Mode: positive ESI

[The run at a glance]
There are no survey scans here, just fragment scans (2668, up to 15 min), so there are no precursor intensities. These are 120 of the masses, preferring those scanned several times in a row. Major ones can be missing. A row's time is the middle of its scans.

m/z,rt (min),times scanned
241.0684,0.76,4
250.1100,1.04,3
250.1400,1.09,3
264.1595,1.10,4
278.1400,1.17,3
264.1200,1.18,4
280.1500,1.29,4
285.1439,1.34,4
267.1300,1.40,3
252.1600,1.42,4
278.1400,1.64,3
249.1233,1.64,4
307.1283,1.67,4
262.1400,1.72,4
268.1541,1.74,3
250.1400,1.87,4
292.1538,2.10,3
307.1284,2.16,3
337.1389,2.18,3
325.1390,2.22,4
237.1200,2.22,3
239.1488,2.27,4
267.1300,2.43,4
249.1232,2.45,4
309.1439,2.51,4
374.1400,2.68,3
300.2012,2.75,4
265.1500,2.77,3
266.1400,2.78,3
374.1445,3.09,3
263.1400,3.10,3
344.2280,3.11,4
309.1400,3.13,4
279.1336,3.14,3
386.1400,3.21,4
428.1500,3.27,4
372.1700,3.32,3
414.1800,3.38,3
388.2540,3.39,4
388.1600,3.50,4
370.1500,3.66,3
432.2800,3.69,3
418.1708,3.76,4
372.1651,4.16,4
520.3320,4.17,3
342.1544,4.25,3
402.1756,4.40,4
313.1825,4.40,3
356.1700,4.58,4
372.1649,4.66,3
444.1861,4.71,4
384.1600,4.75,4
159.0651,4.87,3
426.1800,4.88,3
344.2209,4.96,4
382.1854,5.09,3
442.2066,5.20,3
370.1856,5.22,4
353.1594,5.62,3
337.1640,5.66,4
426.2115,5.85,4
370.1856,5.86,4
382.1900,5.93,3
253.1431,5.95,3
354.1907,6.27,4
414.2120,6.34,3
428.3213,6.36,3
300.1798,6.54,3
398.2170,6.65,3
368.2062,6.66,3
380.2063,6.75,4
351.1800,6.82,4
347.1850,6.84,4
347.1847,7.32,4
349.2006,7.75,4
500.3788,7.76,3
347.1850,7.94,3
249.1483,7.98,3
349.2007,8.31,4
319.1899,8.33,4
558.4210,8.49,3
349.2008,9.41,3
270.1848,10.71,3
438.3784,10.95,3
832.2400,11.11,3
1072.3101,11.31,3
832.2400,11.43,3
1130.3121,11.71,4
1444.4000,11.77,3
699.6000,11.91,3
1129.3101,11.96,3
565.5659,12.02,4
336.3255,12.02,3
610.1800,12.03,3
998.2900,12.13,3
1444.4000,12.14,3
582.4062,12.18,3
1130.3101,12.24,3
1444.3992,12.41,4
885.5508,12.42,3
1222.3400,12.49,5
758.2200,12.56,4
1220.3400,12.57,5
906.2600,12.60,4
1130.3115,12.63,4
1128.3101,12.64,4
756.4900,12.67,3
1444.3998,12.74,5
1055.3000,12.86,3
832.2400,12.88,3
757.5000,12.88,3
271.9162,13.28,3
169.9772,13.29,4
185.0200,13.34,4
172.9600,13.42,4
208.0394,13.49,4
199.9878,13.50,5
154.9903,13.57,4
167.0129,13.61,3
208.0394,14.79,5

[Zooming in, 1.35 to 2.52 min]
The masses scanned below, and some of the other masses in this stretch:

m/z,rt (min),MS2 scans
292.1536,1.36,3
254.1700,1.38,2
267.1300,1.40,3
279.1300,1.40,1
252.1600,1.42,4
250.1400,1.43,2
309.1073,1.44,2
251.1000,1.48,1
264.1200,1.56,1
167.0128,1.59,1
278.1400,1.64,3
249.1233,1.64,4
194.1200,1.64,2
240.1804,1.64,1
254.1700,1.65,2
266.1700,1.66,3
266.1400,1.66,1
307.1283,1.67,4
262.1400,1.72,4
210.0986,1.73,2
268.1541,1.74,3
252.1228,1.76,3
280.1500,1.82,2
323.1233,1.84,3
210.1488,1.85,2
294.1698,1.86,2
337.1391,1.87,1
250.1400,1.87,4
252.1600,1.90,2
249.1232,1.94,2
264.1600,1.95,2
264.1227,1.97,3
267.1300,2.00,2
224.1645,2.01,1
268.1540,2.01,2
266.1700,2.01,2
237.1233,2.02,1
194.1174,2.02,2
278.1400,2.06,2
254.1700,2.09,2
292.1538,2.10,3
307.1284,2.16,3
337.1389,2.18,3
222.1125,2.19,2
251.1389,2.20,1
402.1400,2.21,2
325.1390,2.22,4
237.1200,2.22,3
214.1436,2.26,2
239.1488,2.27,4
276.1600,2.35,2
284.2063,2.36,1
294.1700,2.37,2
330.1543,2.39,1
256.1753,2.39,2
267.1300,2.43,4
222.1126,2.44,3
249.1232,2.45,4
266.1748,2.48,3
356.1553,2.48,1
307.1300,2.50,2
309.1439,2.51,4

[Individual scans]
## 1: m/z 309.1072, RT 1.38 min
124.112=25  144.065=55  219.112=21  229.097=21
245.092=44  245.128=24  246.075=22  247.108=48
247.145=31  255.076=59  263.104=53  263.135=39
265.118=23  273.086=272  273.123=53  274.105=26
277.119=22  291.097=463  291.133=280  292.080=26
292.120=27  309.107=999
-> Likely formula C14H16N2O6 ([M+H]+, ion C14H17N2O6+). (p = 0.88).
Annotated peaks:
309.107 = C14H17N2O6+ (precursor)
292.080 = C14H14NO6+ (loss of NH3)
291.097 = C14H15N2O5+ (loss of H2O)
273.086 = C14H13N2O4+ (loss of 2 H2O)
265.118 = C13H17N2O4+ (loss of CO2)
255.076 = C14H11N2O3+ (loss of 3 H2O)
247.108 = C13H15N2O3+ (loss of CH2O3)
246.075 = C13H12NO4+ (loss of CH5NO2)
245.092 = C13H13N2O3+ (loss of CH2O2 + H2O)
229.097 = C13H13N2O2+ (loss of CH4O4)
219.112 = C12H15N2O2+ (loss of C2H2O4)
144.065 = C6H10NO3+
124.112 = C8H14N+

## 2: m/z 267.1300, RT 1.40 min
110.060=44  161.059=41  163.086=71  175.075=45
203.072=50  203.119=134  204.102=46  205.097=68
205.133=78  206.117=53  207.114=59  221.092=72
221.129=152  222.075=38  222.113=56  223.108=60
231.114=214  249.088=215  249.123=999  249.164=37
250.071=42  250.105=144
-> Reads as calcium adduct ion (CaC10H27O3S+). (p = 0.58)

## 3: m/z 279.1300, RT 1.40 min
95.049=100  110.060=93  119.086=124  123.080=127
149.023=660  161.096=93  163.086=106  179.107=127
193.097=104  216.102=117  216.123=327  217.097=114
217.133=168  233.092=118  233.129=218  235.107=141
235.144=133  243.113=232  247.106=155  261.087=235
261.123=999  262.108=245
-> Small ions: 123.080 C8H11O+, 119.086 C9H11+, 110.060 C6H8NO+, 95.049 C6H7O+. Formula: undetermined. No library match.

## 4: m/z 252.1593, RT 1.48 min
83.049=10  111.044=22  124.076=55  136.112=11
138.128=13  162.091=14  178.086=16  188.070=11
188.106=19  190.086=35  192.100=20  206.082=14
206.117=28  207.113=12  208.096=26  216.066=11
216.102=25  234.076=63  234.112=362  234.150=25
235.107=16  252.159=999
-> Ion formula probably C14H22NO3+.

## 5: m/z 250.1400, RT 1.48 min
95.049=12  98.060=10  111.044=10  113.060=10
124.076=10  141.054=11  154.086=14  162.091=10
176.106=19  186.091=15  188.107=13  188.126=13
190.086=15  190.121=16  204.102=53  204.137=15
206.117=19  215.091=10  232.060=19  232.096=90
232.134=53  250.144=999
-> Small ions: 154.086 C8H12NO2+, 141.054 C7H9O3+, 124.076 C7H10NO+, 113.060 C6H9O2+, 111.044 C6H7O2+, 98.060 C5H8NO+, 95.049 C6H7O+. Formula: undetermined. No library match.

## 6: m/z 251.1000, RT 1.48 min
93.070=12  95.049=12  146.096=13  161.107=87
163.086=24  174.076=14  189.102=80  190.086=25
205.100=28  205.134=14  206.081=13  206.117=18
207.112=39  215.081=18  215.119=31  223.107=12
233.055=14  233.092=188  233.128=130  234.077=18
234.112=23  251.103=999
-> Likely formula C12H14N2O4 ([M+H]+, ion C12H15N2O4+). (p = 0.71).
Annotated peaks:
251.103 = C12H15N2O4+ (precursor)
234.077 = C12H12NO4+ (loss of NH3)
233.092 = C12H13N2O3+ (loss of H2O)
223.107 = C11H15N2O3+ (loss of CO)
215.081 = C12H11N2O2+ (loss of 2 H2O)
207.112 = C11H15N2O2+ (loss of CO2)
206.081 = C11H12NO3+ (loss of CH3NO)
190.086 = C11H12NO2+ (loss of CH3NO2)
189.102 = C11H13N2O+ (loss of CH2O3)
174.076 = C7H12NO4+ (loss of C5H3N)
163.086 = C9H11N2O+ (loss of C3H4O3)
161.107 = C10H13N2+ (loss of C2H2O4)
146.096 = C10H12N+
95.049 = C6H7O+
93.070 = C7H9+

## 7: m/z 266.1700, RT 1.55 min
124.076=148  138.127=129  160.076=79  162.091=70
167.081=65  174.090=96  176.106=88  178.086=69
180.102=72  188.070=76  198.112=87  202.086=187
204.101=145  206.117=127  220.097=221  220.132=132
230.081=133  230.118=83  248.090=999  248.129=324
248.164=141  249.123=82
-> Small ions: 138.127 C9H16N+. Formula: undetermined. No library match.

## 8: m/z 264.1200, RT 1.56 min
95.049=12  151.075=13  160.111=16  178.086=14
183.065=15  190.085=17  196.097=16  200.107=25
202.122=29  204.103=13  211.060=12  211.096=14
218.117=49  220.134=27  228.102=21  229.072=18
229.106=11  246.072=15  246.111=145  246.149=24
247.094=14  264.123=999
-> Likely formula C14H17NO4 ([M+H]+, ion C14H18NO4+). (p = 0.71).
Annotated peaks:
264.123 = C14H18NO4+ (precursor)
246.111 = C14H16NO3+ (loss of H2O)
228.102 = C14H14NO2+ (loss of 2 H2O)
220.134 = C13H18NO2+ (loss of CO2)
218.117 = C13H16NO2+ (loss of CH2O2)
211.096 = C11H15O4+ (loss of C3H3N)
204.103 = C12H14NO2+ (loss of C2H4O2)
202.122 = C13H16NO+ (loss of CH2O3)
200.107 = C13H14NO+ (loss of CH2O2 + H2O)
196.097 = C10H14NO3+ (loss of C4H4O)
190.085 = C11H12NO2+ (loss of C3H6O2)
183.065 = C9H11O4+ (loss of C5H7N)
178.086 = C10H12NO2+ (loss of C4H6O2)
160.111 = C11H14N+
151.075 = C9H11O2+
95.049 = C6H7O+

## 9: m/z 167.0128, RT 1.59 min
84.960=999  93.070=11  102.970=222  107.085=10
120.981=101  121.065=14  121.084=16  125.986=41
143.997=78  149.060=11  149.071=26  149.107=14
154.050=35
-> Reads as inorganic or metal-containing ion. (p = 0.80)

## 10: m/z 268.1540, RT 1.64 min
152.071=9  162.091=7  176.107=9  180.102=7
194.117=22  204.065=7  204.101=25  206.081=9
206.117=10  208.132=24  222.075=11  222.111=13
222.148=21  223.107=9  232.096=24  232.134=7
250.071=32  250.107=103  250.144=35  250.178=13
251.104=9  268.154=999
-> The ion is C14H22NO4+.

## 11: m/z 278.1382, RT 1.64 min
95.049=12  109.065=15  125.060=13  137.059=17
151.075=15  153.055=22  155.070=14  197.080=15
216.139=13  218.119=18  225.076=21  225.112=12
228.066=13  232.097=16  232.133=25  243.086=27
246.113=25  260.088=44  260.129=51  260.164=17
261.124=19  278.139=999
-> Ion formula probably C15H20NO4+. (p = 0.79).
Annotated peaks:
278.139 = C15H20NO4+ (precursor)
246.113 = C14H16NO3+ (loss of CH4O)
232.133 = C14H18NO2+ (loss of CH2O2)
232.097 = C13H14NO3+ (loss of C2H6O)
225.112 = C12H17O4+ (loss of C3H3N)
216.139 = C14H18NO+ (loss of CH2O3)
197.080 = C10H13O4+ (loss of C5H7N)
155.070 = C8H11O3+
153.055 = C8H9O3+
151.075 = C9H11O2+
137.059 = C8H9O2+
125.060 = C7H9O2+
109.065 = C7H9O+
95.049 = C6H7O+

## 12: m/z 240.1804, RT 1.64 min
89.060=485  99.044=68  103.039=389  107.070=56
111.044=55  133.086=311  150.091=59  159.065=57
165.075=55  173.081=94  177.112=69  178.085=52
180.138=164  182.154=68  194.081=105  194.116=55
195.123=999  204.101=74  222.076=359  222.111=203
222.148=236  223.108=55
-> Likely formula C10H22O5 ([M+NH4]+, ion C10H26NO5+). This scan alone may not settle the call. (p = 0.85).
Annotated peaks:
195.123 = C8H19O5+ (loss of C2H7N)
177.112 = C8H17O4+
111.044 = C6H7O2+
107.070 = C4H11O3+
103.039 = C4H7O3+
99.044 = C5H7O2+
89.060 = C4H9O2+

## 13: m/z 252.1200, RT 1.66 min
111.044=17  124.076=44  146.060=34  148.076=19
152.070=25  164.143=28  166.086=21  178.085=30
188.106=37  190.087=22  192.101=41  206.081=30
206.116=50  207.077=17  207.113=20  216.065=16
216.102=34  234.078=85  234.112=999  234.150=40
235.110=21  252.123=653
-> Ion formula probably C13H18NO4+. (p = 0.79).
Annotated peaks:
252.123 = C13H18NO4+ (precursor)
234.112 = C13H16NO3+ (loss of H2O)
206.116 = C12H16NO2+ (loss of CH2O2)
192.101 = C11H14NO2+ (loss of C2H4O2)
124.076 = C7H10NO+

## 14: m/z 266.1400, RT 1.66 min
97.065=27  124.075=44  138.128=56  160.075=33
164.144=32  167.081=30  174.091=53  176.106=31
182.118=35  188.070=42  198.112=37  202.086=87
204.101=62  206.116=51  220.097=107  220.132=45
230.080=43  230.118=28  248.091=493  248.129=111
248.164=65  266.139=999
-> Mass differences fit H2O to 248.129. Small ions: 138.128 C9H16N+, 124.075 C7H10NO+, 97.065 C6H9O+. Formula: undetermined. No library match.

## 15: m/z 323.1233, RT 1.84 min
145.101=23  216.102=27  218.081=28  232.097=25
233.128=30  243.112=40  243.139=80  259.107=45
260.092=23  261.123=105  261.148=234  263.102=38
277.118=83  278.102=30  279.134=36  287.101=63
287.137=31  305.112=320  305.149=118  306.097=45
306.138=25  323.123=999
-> The ion is C15H19N2O6+. (p = 0.99).
Annotated peaks:
323.123 = C15H19N2O6+ (precursor)
306.097 = C15H16NO6+ (loss of NH3)
305.112 = C15H17N2O5+ (loss of H2O)
279.134 = C14H19N2O4+ (loss of CO2)
278.102 = C14H16NO5+ (loss of CH3NO)
277.118 = C14H17N2O4+ (loss of CH2O2)
263.102 = C13H15N2O4+ (loss of C2H4O2)
261.123 = C14H17N2O3+ (loss of CH2O3)
259.107 = C14H15N2O3+ (loss of CH2O2 + H2O)
243.112 = C14H15N2O2+ (loss of CH4O4)
233.128 = C13H17N2O2+ (loss of C2H2O4)
232.097 = C13H14NO3+ (loss of C2H5NO3)
218.081 = C12H12NO3+
216.102 = C13H14NO2+

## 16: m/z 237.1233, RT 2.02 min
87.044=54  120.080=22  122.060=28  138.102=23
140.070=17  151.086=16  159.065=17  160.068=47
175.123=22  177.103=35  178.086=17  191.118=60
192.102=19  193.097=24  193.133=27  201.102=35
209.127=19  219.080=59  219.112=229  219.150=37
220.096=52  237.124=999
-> The ion is C12H17N2O3+. (p = 0.99).
Annotated peaks:
237.124 = C12H17N2O3+ (precursor)
220.096 = C12H14NO3+ (loss of NH3)
219.112 = C12H15N2O2+ (loss of H2O)
209.127 = C11H17N2O2+ (loss of CO)
201.102 = C12H13N2O+ (loss of 2 H2O)
193.133 = C11H17N2O+ (loss of CO2)
193.097 = C10H13N2O2+ (loss of C2H4O)
192.102 = C11H14NO2+ (loss of CH3NO)
191.118 = C11H15N2O+ (loss of CH2O2)
178.086 = C10H12NO2+ (loss of C2H5NO)
177.103 = C10H13N2O+ (loss of C2H4O2)
175.123 = C11H15N2+ (loss of CH2O3)
151.086 = C8H11N2O+ (loss of C4H6O2)
140.070 = C7H10NO2+ (loss of C5H7NO)
122.060 = C7H8NO+
120.080 = C8H10N+
87.044 = C4H7O2+

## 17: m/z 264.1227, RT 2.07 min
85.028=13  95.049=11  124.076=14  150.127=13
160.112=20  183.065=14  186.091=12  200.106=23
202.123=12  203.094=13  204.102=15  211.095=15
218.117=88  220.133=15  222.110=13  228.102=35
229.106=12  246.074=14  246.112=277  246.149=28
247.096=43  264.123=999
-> The ion is C14H18NO4+. (p = 1.00).
Annotated peaks:
264.123 = C14H18NO4+ (precursor)
247.096 = C14H15O4+ (loss of NH3)
246.112 = C14H16NO3+ (loss of H2O)
228.102 = C14H14NO2+ (loss of 2 H2O)
220.133 = C13H18NO2+ (loss of CO2)
218.117 = C13H16NO2+ (loss of CH2O2)
211.095 = C11H15O4+ (loss of C3H3N)
204.102 = C12H14NO2+ (loss of C2H4O2)
202.123 = C13H16NO+ (loss of CH2O3)
200.106 = C13H14NO+ (loss of CH2O2 + H2O)
186.091 = C12H12NO+ (loss of C2H6O3)
183.065 = C9H11O4+ (loss of C5H7N)
160.112 = C11H14N+
150.127 = C10H16N+
124.076 = C7H10NO+
95.049 = C6H7O+
85.028 = C4H5O2+

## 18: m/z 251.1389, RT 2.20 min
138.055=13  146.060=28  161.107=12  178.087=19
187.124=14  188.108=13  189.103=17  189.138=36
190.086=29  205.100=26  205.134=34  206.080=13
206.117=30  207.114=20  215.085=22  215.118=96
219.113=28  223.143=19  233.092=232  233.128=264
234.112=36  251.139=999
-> The ion is C13H19N2O3+. (p = 0.95).
Annotated peaks:
251.139 = C13H19N2O3+ (precursor)
234.112 = C13H16NO3+ (loss of NH3)
233.128 = C13H17N2O2+ (loss of H2O)
223.143 = C12H19N2O2+ (loss of CO)
219.113 = C12H15N2O2+ (loss of CH4O)
215.118 = C13H15N2O+ (loss of 2 H2O)
206.117 = C12H16NO2+ (loss of CH3NO)
206.080 = C11H12NO3+ (loss of C2H7N)
205.134 = C12H17N2O+ (loss of CH2O2)
190.086 = C11H12NO2+ (loss of C2H7NO)
189.138 = C12H17N2+ (loss of CH2O3)
189.103 = C11H13N2O+ (loss of C2H6O2)
178.087 = C10H12NO2+ (loss of C3H7NO)
161.107 = C10H13N2+ (loss of C3H6O3)
146.060 = C9H8NO+
138.055 = C7H8NO2+

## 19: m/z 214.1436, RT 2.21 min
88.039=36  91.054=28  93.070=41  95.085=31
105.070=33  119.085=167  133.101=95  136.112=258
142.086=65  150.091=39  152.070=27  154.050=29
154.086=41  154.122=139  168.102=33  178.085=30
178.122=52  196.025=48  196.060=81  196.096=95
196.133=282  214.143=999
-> The ion is C11H20NO3+. (p = 1.00).
Annotated peaks:
214.143 = C11H20NO3+ (precursor)
196.133 = C11H18NO2+ (loss of H2O)
178.122 = C11H16NO+ (loss of 2 H2O)
168.102 = C9H14NO2+ (loss of C2H6O)
154.122 = C9H16NO+ (loss of C2H4O2)
154.086 = C8H12NO2+ (loss of C3H8O)
152.070 = C8H10NO2+
150.091 = C9H12NO+
142.086 = C7H12NO2+ (loss of C4H8O)
136.112 = C9H14N+ (loss of C2H6O3)
133.101 = C10H13+
119.085 = C9H11+
105.070 = C8H9+
95.085 = C7H11+
93.070 = C7H9+
91.054 = C7H7+
88.039 = C3H6NO2+

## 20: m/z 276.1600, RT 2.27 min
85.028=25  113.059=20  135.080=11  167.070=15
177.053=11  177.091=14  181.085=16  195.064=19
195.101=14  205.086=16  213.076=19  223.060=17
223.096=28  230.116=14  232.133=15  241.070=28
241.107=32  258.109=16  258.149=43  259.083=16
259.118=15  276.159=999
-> The ion is C16H22NO3+. (p = 0.97).
Annotated peaks:
276.159 = C16H22NO3+ (precursor)
258.149 = C16H20NO2+ (loss of H2O)
232.133 = C14H18NO2+ (loss of C2H4O)
230.116 = C14H16NO2+ (loss of C2H6O)
205.086 = C12H13O3+ (loss of C4H9N)
195.101 = C11H15O3+ (loss of C5H7N)
181.085 = C10H13O3+ (loss of C6H9N)
177.091 = C11H13O2+ (loss of C5H9NO)
177.053 = C10H9O3+ (loss of C6H13N)
167.070 = C9H11O3+
135.080 = C9H11O+
113.059 = C6H9O2+
85.028 = C4H5O2+

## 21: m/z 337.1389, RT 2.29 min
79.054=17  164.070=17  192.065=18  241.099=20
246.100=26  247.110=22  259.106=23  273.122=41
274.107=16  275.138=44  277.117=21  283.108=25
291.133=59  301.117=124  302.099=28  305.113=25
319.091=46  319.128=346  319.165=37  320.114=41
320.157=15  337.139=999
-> Likely formula C16H20N2O6 ([M+H]+, ion C16H21N2O6+). (p = 0.77).
Annotated peaks:
337.139 = C16H21N2O6+ (precursor)
319.128 = C16H19N2O5+ (loss of H2O)
305.113 = C15H17N2O5+ (loss of CH4O)
301.117 = C16H17N2O4+ (loss of 2 H2O)
291.133 = C15H19N2O4+ (loss of CH2O2)
283.108 = C16H15N2O3+ (loss of 3 H2O)
277.117 = C14H17N2O4+ (loss of C2H4O2)
275.138 = C15H19N2O3+ (loss of CH2O3)
274.107 = C15H16NO4+ (loss of CH5NO2)
259.106 = C14H15N2O3+ (loss of C2H6O3)
192.065 = C10H10NO3+
164.070 = C9H10NO2+
79.054 = C6H7+

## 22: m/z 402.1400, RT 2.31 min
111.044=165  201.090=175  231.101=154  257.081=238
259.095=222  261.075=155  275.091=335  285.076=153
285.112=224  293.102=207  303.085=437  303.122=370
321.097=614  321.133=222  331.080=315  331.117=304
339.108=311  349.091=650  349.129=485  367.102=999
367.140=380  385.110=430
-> Likely formula C17H20O10 ([M+NH4]+, ion C17H24NO10+). (p = 0.98).
Annotated peaks:
367.102 = C17H19O9+ (loss of H2O + NH3)
349.091 = C17H17O8+ (loss of 2 H2O + NH3)
339.108 = C16H19O8+ (loss of CH5NO2)
331.080 = C17H15O7+
321.097 = C16H17O7+
303.085 = C16H15O6+
293.102 = C15H17O6+
285.076 = C16H13O5+
275.091 = C15H15O5+
261.075 = C14H13O5+
259.095 = C15H15O4+
257.081 = C15H13O4+
231.101 = C14H15O3+
201.090 = C13H13O2+
111.044 = C6H7O2+

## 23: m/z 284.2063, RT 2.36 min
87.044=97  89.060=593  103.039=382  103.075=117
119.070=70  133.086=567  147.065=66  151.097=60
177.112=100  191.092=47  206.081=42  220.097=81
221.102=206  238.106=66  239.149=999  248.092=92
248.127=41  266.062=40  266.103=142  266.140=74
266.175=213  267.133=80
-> Likely formula C12H26O6 ([M+NH4]+, ion C12H30NO6+). (p = 0.90).
Annotated peaks:
239.149 = C10H23O6+ (loss of C2H7N)
151.097 = C6H15O4+
147.065 = C6H11O4+
133.086 = C6H13O3+
119.070 = C5H11O3+
103.075 = C5H11O2+
103.039 = C4H7O3+
89.060 = C4H9O2+
87.044 = C4H7O2+

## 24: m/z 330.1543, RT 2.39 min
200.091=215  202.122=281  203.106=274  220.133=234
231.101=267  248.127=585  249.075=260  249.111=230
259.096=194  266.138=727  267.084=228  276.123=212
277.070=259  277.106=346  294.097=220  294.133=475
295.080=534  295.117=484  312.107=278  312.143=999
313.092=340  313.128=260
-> The ion is C15H24NO7+. (p = 1.00).
Annotated peaks:
313.128 = C15H21O7+ (loss of NH3)
312.143 = C15H22NO6+ (loss of H2O)
295.117 = C15H19O6+ (loss of H2O + NH3)
294.133 = C15H20NO5+ (loss of 2 H2O)
277.106 = C15H17O5+ (loss of 2 H2O + NH3)
276.123 = C15H18NO4+ (loss of 3 H2O)
266.138 = C14H20NO4+ (loss of CH2O2 + H2O)
259.096 = C15H15O4+
249.111 = C14H17O4+
249.075 = C13H13O5+
248.127 = C14H18NO3+
231.101 = C14H15O3+
220.133 = C13H18NO2+
203.106 = C13H15O2+
202.122 = C13H16NO+
200.091 = C9H14NO4+

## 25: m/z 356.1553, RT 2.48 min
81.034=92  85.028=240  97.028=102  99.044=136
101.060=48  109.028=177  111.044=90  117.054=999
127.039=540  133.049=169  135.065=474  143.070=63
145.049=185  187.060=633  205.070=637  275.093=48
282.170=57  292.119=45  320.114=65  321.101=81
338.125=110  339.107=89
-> Likely formula C13H22O10 ([M+NH4]+, ion C13H26NO10+). (p = 1.00). Likely class: Glycerolipids.
Annotated peaks:
205.070 = C8H13O6+
187.060 = C8H11O5+
145.049 = C6H9O4+
143.070 = C7H11O3+
135.065 = C5H11O4+
133.049 = C5H9O4+
127.039 = C6H7O3+
117.054 = C5H9O3+
111.044 = C6H7O2+
109.028 = C6H5O2+
101.060 = C5H9O2+
99.044 = C5H7O2+
97.028 = C5H5O2+
85.028 = C4H5O2+
81.034 = C5H5O+

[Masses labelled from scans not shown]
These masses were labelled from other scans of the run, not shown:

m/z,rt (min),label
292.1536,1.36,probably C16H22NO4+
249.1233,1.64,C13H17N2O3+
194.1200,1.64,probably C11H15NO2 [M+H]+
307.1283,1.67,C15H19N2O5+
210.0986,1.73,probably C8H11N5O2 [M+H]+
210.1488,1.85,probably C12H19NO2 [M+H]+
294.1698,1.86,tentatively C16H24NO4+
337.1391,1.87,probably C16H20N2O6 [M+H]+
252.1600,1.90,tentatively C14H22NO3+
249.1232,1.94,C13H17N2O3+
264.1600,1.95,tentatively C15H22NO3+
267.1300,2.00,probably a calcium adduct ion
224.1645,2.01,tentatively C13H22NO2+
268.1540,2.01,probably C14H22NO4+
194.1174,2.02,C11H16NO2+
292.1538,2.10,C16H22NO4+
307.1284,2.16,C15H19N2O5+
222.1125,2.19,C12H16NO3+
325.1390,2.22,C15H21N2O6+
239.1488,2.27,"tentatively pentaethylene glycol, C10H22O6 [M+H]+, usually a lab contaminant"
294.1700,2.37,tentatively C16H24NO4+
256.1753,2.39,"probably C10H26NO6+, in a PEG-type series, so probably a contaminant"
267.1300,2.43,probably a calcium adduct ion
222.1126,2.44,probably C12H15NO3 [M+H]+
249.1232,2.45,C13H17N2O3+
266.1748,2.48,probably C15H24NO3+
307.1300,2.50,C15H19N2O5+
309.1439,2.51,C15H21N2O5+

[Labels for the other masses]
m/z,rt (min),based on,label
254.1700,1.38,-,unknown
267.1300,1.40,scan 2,probably a calcium adduct ion
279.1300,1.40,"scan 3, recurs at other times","unknown (perhaps background, or a peak's tail)"
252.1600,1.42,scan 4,tentatively C14H22NO3+
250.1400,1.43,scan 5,unknown
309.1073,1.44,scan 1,probably C14H16N2O6 [M+H]+
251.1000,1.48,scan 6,probably C12H14N2O4 [M+H]+
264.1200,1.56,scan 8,probably C14H17NO4 [M+H]+
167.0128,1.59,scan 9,probably an inorganic or metal-containing ion
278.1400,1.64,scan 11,tentatively C15H20NO4+
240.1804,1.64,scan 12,probably C10H22O5 [M+NH4]+
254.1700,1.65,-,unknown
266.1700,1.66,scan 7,unknown
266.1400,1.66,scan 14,unknown
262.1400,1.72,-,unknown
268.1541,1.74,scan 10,probably C14H22NO4+
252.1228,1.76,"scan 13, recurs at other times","tentatively C13H18NO4+ (perhaps background, or a peak's tail)"
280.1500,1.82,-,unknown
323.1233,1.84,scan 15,C15H19N2O6+
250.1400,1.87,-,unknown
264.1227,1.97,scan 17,C14H18NO4+
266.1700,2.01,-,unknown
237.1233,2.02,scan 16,C12H17N2O3+
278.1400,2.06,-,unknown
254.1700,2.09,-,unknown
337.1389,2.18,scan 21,probably C16H20N2O6 [M+H]+
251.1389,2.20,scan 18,C13H19N2O3+
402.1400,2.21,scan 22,probably C17H20O10 [M+NH4]+
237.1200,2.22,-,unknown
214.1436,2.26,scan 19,C11H20NO3+
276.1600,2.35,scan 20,C16H22NO3+
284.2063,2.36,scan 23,probably C12H26O6 [M+NH4]+
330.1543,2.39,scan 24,C15H24NO7+
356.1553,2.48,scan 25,probably C13H22O10 [M+NH4]+